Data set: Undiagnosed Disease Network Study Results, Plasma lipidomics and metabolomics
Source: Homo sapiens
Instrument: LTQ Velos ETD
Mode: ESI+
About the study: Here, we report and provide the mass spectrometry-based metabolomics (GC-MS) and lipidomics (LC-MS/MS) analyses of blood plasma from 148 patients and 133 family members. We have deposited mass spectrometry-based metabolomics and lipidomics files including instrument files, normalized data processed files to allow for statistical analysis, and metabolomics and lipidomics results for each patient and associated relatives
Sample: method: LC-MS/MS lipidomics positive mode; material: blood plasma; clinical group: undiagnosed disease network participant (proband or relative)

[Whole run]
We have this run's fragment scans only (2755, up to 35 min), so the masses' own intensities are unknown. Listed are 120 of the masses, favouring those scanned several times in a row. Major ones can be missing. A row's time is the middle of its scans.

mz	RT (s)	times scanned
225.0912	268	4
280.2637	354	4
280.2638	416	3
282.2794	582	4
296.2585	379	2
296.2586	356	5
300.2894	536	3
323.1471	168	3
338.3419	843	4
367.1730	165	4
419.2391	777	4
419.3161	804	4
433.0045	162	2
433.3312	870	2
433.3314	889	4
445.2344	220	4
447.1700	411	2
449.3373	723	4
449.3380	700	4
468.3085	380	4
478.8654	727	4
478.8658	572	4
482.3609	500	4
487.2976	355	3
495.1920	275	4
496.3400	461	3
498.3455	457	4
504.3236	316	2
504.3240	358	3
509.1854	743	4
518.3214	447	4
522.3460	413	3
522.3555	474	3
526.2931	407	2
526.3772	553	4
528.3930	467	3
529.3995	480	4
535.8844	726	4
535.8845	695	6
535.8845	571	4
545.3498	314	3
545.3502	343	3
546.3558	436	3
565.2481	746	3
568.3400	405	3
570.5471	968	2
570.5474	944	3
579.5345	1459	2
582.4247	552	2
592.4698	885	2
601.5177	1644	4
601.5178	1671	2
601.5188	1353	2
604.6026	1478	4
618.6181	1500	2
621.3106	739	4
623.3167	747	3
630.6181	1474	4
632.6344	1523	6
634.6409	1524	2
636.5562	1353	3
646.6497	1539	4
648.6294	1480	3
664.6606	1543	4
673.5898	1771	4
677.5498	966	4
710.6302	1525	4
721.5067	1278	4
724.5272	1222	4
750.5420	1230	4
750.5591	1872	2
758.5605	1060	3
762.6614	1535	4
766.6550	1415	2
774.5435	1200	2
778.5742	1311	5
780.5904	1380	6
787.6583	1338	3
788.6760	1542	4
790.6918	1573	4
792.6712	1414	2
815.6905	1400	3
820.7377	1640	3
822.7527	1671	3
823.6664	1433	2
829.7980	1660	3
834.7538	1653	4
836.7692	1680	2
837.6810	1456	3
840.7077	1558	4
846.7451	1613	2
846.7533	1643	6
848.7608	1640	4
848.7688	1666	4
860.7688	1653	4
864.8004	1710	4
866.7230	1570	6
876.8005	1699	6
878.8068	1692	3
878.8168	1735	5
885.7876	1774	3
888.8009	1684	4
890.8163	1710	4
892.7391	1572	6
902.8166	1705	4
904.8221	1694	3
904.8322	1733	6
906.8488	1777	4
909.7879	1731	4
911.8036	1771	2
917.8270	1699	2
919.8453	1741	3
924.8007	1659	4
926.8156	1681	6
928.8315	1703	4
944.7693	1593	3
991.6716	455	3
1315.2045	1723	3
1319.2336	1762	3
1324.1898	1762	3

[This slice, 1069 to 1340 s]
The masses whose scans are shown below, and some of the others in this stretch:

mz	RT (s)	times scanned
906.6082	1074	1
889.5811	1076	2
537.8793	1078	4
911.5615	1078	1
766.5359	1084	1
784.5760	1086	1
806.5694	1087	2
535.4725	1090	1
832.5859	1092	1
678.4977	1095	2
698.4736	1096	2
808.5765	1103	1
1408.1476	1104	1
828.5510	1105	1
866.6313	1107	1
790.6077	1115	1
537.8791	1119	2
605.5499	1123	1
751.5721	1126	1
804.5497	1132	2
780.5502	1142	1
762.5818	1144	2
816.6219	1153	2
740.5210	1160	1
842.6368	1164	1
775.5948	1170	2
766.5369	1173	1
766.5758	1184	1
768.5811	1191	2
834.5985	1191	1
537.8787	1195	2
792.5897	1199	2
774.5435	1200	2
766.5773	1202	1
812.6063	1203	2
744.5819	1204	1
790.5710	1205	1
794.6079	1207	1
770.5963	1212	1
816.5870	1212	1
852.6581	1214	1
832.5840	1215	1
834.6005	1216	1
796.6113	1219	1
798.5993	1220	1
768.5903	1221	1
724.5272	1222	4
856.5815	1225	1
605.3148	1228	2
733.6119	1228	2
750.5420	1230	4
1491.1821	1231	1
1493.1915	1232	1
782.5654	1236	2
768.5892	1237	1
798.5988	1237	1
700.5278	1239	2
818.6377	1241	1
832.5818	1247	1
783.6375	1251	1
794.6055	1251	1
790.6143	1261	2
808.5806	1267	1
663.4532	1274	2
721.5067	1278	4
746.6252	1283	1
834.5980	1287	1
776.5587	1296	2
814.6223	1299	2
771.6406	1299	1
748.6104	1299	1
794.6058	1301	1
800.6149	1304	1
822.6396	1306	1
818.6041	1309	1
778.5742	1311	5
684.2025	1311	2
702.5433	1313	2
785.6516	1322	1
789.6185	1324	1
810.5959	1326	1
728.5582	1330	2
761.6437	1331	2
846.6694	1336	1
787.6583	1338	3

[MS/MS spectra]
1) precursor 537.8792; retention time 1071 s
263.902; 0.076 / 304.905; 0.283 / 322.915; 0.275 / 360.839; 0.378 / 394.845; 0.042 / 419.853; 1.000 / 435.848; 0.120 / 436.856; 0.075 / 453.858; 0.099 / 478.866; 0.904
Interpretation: Reads as inorganic or metal-containing ion. Confidence 0.80.

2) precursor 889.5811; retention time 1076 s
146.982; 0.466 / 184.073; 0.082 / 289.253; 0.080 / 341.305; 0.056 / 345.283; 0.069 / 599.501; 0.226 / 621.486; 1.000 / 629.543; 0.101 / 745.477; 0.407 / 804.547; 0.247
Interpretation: Ion formula probably C47H86O13P+. A better scan would help confirm this.

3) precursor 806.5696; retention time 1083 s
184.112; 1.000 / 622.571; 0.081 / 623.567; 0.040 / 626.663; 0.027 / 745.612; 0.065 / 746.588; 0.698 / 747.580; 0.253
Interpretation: Likely formula C46H80NO8P ([M+H]+, ion C46H81NO8P+). Confidence 0.74. Likely class: Glycerophospholipids. A better scan would help confirm this.
Assigned peaks: 184.112: C13H14N+

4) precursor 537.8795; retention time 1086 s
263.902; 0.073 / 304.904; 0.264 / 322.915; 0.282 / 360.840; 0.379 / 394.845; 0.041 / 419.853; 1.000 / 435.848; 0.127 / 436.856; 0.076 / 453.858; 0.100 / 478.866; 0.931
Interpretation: Reads as inorganic or metal-containing ion. Confidence 0.80.

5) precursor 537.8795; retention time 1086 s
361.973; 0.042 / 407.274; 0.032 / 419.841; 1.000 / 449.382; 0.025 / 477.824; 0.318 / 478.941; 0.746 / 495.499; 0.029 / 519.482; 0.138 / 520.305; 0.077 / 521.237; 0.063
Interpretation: Reads as inorganic or metal-containing ion. Confidence 0.80.

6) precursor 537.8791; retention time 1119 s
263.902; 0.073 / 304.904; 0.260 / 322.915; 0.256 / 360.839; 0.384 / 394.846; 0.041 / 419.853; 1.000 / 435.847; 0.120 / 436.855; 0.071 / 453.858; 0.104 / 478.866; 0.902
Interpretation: Reads as inorganic or metal-containing ion. Confidence 0.80.

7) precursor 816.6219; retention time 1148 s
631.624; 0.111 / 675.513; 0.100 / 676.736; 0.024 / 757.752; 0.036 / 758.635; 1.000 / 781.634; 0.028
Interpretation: Ion formula probably C44H87N3O8P+. Another ion of the same compound would help confirm this.

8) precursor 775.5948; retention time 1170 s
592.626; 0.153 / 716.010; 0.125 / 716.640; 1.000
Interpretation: Ion formula probably C42H84N2O8P+. A better scan would help confirm this. Some main peaks are unassigned, so the spectrum may be mixed.

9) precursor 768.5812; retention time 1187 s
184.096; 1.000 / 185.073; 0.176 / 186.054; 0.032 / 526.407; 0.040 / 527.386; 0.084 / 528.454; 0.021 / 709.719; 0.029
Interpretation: A weak lead: PC 36:3, C44H82NO8P, [M+H-H2O]+. What was isolated is the M+2 isotope of that ion. Confidence 0.55.

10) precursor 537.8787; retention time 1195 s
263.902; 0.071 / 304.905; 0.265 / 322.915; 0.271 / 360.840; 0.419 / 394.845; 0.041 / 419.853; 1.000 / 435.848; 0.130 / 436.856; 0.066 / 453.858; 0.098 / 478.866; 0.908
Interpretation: Reads as inorganic or metal-containing ion. Confidence 0.80.

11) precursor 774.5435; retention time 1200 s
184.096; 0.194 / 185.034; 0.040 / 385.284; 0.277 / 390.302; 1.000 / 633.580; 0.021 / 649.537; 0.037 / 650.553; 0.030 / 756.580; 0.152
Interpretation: Ion formula probably C45H77NO7P+. A better scan would help confirm this.

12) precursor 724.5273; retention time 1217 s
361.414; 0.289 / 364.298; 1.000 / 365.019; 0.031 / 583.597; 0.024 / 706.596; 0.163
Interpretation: Ion formula probably C41H75NO7P+. Confidence 0.85. Likely class: Glycerophospholipids.
Assigned peaks: 364.298: C19H43NO3P+

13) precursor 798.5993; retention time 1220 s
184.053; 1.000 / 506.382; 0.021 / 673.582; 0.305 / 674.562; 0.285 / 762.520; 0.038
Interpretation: Likely formula C45H84NO8P ([M+H]+, ion C45H85NO8P+). Confidence 0.79. Likely class: Glycerophospholipids. A better scan would help confirm this.
Assigned peaks: 674.562: C42H77NO3P+

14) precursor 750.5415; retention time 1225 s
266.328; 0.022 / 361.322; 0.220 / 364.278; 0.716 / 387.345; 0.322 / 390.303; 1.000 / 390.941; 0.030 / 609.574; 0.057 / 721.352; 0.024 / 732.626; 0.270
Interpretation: Ion formula probably C43H77NO7P+. A better scan would help confirm this.

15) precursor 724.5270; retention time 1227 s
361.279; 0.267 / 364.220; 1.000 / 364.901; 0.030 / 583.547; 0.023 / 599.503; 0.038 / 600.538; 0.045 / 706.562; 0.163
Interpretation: Likely the lipid PE 36:3 (C41H76NO8P, [M+H-H2O]+). A better scan would help confirm this. Confidence 0.74.

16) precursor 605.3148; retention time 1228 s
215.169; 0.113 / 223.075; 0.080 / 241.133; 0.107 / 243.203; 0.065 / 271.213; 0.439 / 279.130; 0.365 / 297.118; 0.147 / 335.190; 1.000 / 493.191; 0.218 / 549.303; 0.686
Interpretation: Likely Bis (2,4-di-tert-butylphenyl) pentaerythritol diphosphite, CC(C)(C)c1ccc(OP2OCC3(CO2)COP(Oc2ccc(C(C)(C)C)cc2C(C)(C)C)OC3)c(C(C)(C)C)c1 (C33H50O6P2, [M+H]+). Confidence 0.73. Likely class: Benzene and substituted derivatives. A better scan would help confirm this.
Candidates for C33H50O6P2 [M+H]+, with the chance of each: 0.73 Bis (2,4-di-tert-butylphenyl) pentaerythritol diphosphite, CC(C)(C)c1ccc(OP2OCC3(CO2)COP(Oc2ccc(C(C)(C)C)cc2C(C)(C)C)OC3)c(C(C)(C)C)c1 | 0.27 other
Assigned peaks: 493.191: C25H35O6P2+ | 335.190: C16H33O3P2+ | 223.075: C15H11O2+

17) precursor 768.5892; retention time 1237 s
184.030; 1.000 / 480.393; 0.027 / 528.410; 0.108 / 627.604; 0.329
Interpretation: Ion formula probably C44H83NO7P+. Confidence 0.72.

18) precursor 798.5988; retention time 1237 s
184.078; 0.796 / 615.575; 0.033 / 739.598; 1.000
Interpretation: Ion formula probably C45H85NO8P+. Confidence 0.59.
Assigned peaks: 739.598: C44H84O6P+ loss of CHNO2

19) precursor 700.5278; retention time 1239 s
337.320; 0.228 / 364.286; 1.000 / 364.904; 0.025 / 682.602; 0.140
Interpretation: Ion formula probably C39H75NO7P+. A better scan would help confirm this.

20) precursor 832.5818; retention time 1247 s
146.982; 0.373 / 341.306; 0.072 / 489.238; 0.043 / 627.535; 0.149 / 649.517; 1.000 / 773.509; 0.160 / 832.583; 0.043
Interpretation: A weak lead: PC 38:4, C46H84NO8P, [M+Na]+. Confidence 0.50.
Assigned peaks: 832.583: C46H84NNaO8P+ precursor | 773.509: C43H75NaO8P+ loss of C3H9N | 627.535: C41H71O4+ | 489.238: C25H39NaO6P+ | 341.306: C21H41O3+ | 146.982: C2H5NaO4P+

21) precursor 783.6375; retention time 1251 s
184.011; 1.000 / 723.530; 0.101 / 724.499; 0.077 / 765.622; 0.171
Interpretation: Ion formula probably C45H88N2O6P+. A better scan would help confirm this.

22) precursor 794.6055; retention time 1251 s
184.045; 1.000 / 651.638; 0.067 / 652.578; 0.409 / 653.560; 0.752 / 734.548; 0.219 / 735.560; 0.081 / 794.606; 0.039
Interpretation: Ion formula probably C46H85NO7P+.

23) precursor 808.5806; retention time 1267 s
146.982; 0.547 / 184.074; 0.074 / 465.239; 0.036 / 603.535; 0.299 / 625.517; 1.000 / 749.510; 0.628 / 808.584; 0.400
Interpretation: Ion formula probably C44H84NNaO8P+. Confidence 0.64. Likely class: Glycerophospholipids.
Assigned peaks: 808.584: C44H84NNaO8P+ precursor | 749.510: C41H75NaO8P+ loss of C3H9N | 603.535: C39H71O4+ | 146.982: C2H5NaO4P+

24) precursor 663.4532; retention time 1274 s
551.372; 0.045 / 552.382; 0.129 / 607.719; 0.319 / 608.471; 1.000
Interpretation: The ion is C42H64O4P+. A better scan would help confirm this. Some main peaks are unassigned, so the spectrum may be mixed.

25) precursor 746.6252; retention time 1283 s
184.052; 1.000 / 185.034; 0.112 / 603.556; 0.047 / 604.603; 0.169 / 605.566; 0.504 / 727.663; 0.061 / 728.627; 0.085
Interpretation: Ion formula probably C42H86N2O6P+. What was isolated is the M+1 isotope of that ion. Confidence 0.58.

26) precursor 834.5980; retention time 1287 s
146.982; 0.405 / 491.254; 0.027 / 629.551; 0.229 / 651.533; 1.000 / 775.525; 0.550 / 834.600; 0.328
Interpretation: Ion formula probably C46H86NNaO8P+. Confidence 0.59. Likely class: Glycerophospholipids.
Assigned peaks: 834.600: C46H86NNaO8P+ precursor | 775.525: C43H77NaO8P+ loss of C3H9N | 629.551: C41H73O4+ | 146.982: C2H5NaO4P+

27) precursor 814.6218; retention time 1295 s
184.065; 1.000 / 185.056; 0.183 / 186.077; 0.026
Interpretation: Ion formula probably C46H87NO8P+. What was isolated is the M+2 isotope of that ion. Confidence 0.50.

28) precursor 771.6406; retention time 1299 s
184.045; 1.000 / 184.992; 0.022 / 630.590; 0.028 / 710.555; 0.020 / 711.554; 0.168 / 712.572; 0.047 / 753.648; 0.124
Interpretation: Ion formula probably C44H88N2O6P+. A better scan would help confirm this.

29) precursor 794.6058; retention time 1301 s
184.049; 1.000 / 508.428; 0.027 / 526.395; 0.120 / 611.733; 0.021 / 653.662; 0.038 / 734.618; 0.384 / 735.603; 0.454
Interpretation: Ion formula probably C46H85NO7P+. A better scan would help confirm this. Confidence 0.78.
Assigned peaks: 735.603: C45H84O5P+ loss of CHNO2

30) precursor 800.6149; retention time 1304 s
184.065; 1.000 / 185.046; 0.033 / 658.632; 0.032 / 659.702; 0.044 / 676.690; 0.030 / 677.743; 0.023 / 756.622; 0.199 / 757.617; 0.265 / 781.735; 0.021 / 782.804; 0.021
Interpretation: The ion is C45H87NO8P+. A better scan would help confirm this. Confidence 0.93.

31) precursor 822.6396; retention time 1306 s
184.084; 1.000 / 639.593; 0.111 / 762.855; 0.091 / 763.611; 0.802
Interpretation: Ion formula probably C48H89NO7P+. A better scan would help confirm this. Some main peaks are unassigned, so the spectrum may be mixed.

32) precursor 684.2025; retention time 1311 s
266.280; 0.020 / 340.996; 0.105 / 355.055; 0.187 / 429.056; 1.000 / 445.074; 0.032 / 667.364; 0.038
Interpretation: Reads as siloxane background ion. A better scan would help confirm this. Confidence 0.93.

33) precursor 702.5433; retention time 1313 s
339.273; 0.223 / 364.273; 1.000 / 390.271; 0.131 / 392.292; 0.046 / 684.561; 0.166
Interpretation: The ion is C39H77NO7P+. Confidence 0.97. Likely class: Glycerophospholipids. A better scan would help confirm this.
Assigned peaks: 392.292: C20H43NO4P+

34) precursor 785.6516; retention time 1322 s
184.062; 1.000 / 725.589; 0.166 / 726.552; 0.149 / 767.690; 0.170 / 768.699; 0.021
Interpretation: Likely the lipid SM 40:2;O2 (C45H89N2O6P, [M+H]+). Confidence 0.86.
Assigned peaks: 184.062: C11H8N2O+•

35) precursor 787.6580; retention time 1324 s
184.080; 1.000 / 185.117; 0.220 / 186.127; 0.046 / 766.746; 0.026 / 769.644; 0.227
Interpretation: Ion formula probably C45H90N2O6P+. What was isolated is the M+2 isotope of that ion.

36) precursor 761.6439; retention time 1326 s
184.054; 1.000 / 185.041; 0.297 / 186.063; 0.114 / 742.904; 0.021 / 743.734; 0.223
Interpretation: Ion formula probably C43H88N2O6P+. What was isolated is the M+2 isotope of that ion.

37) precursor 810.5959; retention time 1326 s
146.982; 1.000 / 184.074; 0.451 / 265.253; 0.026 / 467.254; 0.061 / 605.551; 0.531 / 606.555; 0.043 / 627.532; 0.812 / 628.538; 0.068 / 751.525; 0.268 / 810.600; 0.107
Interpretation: Ion formula probably C44H86NNaO8P+. A better scan would help confirm this. Confidence 0.84.
Assigned peaks: 810.600: C44H86NNaO8P+ precursor | 751.525: C41H77NaO8P+ loss of C3H9N | 627.532: C39H72NaO4+ | 605.551: C39H73O4+ | 467.254: C23H41NaO6P+ | 146.982: C2H5NaO4P+

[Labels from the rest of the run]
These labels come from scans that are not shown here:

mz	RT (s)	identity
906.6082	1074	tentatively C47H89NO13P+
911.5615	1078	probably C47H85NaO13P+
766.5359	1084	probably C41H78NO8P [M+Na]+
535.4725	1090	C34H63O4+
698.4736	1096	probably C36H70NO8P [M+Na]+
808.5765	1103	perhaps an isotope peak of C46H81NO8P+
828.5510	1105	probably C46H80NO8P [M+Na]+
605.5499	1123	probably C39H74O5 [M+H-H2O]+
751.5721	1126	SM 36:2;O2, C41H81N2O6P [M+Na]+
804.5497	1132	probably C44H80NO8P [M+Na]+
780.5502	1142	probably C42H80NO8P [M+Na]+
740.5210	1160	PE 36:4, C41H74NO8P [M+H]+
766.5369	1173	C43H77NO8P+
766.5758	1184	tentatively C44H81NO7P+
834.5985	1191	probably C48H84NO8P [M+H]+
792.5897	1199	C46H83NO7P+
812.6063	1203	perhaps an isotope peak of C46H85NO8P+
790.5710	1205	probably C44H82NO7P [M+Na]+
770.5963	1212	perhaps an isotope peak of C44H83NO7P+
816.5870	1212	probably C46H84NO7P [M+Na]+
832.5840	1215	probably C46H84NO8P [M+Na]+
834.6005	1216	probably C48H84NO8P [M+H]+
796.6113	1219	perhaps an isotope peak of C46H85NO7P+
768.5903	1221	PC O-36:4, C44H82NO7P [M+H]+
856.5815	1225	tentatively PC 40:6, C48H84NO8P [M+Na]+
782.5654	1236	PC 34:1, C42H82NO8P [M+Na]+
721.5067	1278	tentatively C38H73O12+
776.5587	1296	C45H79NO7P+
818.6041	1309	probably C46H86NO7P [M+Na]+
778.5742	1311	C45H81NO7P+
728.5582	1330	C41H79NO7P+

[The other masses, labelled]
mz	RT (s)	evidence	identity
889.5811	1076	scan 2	tentatively C47H86O13P+
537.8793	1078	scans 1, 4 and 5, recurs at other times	probably an inorganic or metal-containing ion (perhaps background, or a peak's tail)
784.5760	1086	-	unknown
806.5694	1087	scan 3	probably C46H80NO8P [M+H]+
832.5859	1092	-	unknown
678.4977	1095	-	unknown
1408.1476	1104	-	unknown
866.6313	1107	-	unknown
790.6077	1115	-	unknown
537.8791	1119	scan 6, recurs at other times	probably an inorganic or metal-containing ion (perhaps background, or a peak's tail)
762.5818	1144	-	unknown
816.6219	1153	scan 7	tentatively C44H87N3O8P+
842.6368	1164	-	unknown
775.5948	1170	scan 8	tentatively C42H84N2O8P+ (the spectrum may be mixed)
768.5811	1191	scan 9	perhaps an isotope peak of C44H81NO7P+
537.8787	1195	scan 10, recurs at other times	probably an inorganic or metal-containing ion (perhaps background, or a peak's tail)
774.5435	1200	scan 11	tentatively C45H77NO7P+
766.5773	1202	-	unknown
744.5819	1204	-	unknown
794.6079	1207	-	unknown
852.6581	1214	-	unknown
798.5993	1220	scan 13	probably C45H84NO8P [M+H]+
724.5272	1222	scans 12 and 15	likely PE 36:3, C41H76NO8P [M+H-H2O]+
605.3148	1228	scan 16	likely Bis (2,4-di-tert-butylphenyl) pentaerythritol diphosphite, C33H50O6P2 [M+H]+, usually a lab contaminant
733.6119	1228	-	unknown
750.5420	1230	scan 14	tentatively C43H77NO7P+
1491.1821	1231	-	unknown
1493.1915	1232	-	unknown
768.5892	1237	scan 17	tentatively C44H83NO7P+
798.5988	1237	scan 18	tentatively C45H85NO8P+
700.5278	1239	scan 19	tentatively C39H75NO7P+
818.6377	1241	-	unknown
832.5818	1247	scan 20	tentatively PC 38:4, C46H84NO8P [M+Na]+
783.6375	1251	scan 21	tentatively C45H88N2O6P+
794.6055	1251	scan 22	tentatively C46H85NO7P+
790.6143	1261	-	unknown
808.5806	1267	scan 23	tentatively C44H84NNaO8P+
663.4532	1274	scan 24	probably C42H64O4P+ (the spectrum may be mixed)
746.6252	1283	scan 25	perhaps an isotope peak of C42H86N2O6P+
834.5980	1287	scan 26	tentatively C46H86NNaO8P+
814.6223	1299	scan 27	perhaps an isotope peak of C46H87NO8P+
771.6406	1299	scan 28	tentatively C44H88N2O6P+
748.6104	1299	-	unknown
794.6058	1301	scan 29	tentatively C46H85NO7P+
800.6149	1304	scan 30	probably C45H87NO8P+
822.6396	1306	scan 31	tentatively C48H89NO7P+ (the spectrum may be mixed)
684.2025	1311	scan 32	probably a siloxane background ion
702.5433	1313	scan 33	probably C39H77NO7P+
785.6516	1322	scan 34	likely SM 40:2;O2, C45H89N2O6P [M+H]+
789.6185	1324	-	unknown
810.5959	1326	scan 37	tentatively C44H86NNaO8P+
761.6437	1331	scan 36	perhaps an isotope peak of C43H88N2O6P+
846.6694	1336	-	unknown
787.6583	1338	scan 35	perhaps an isotope peak of C45H90N2O6P+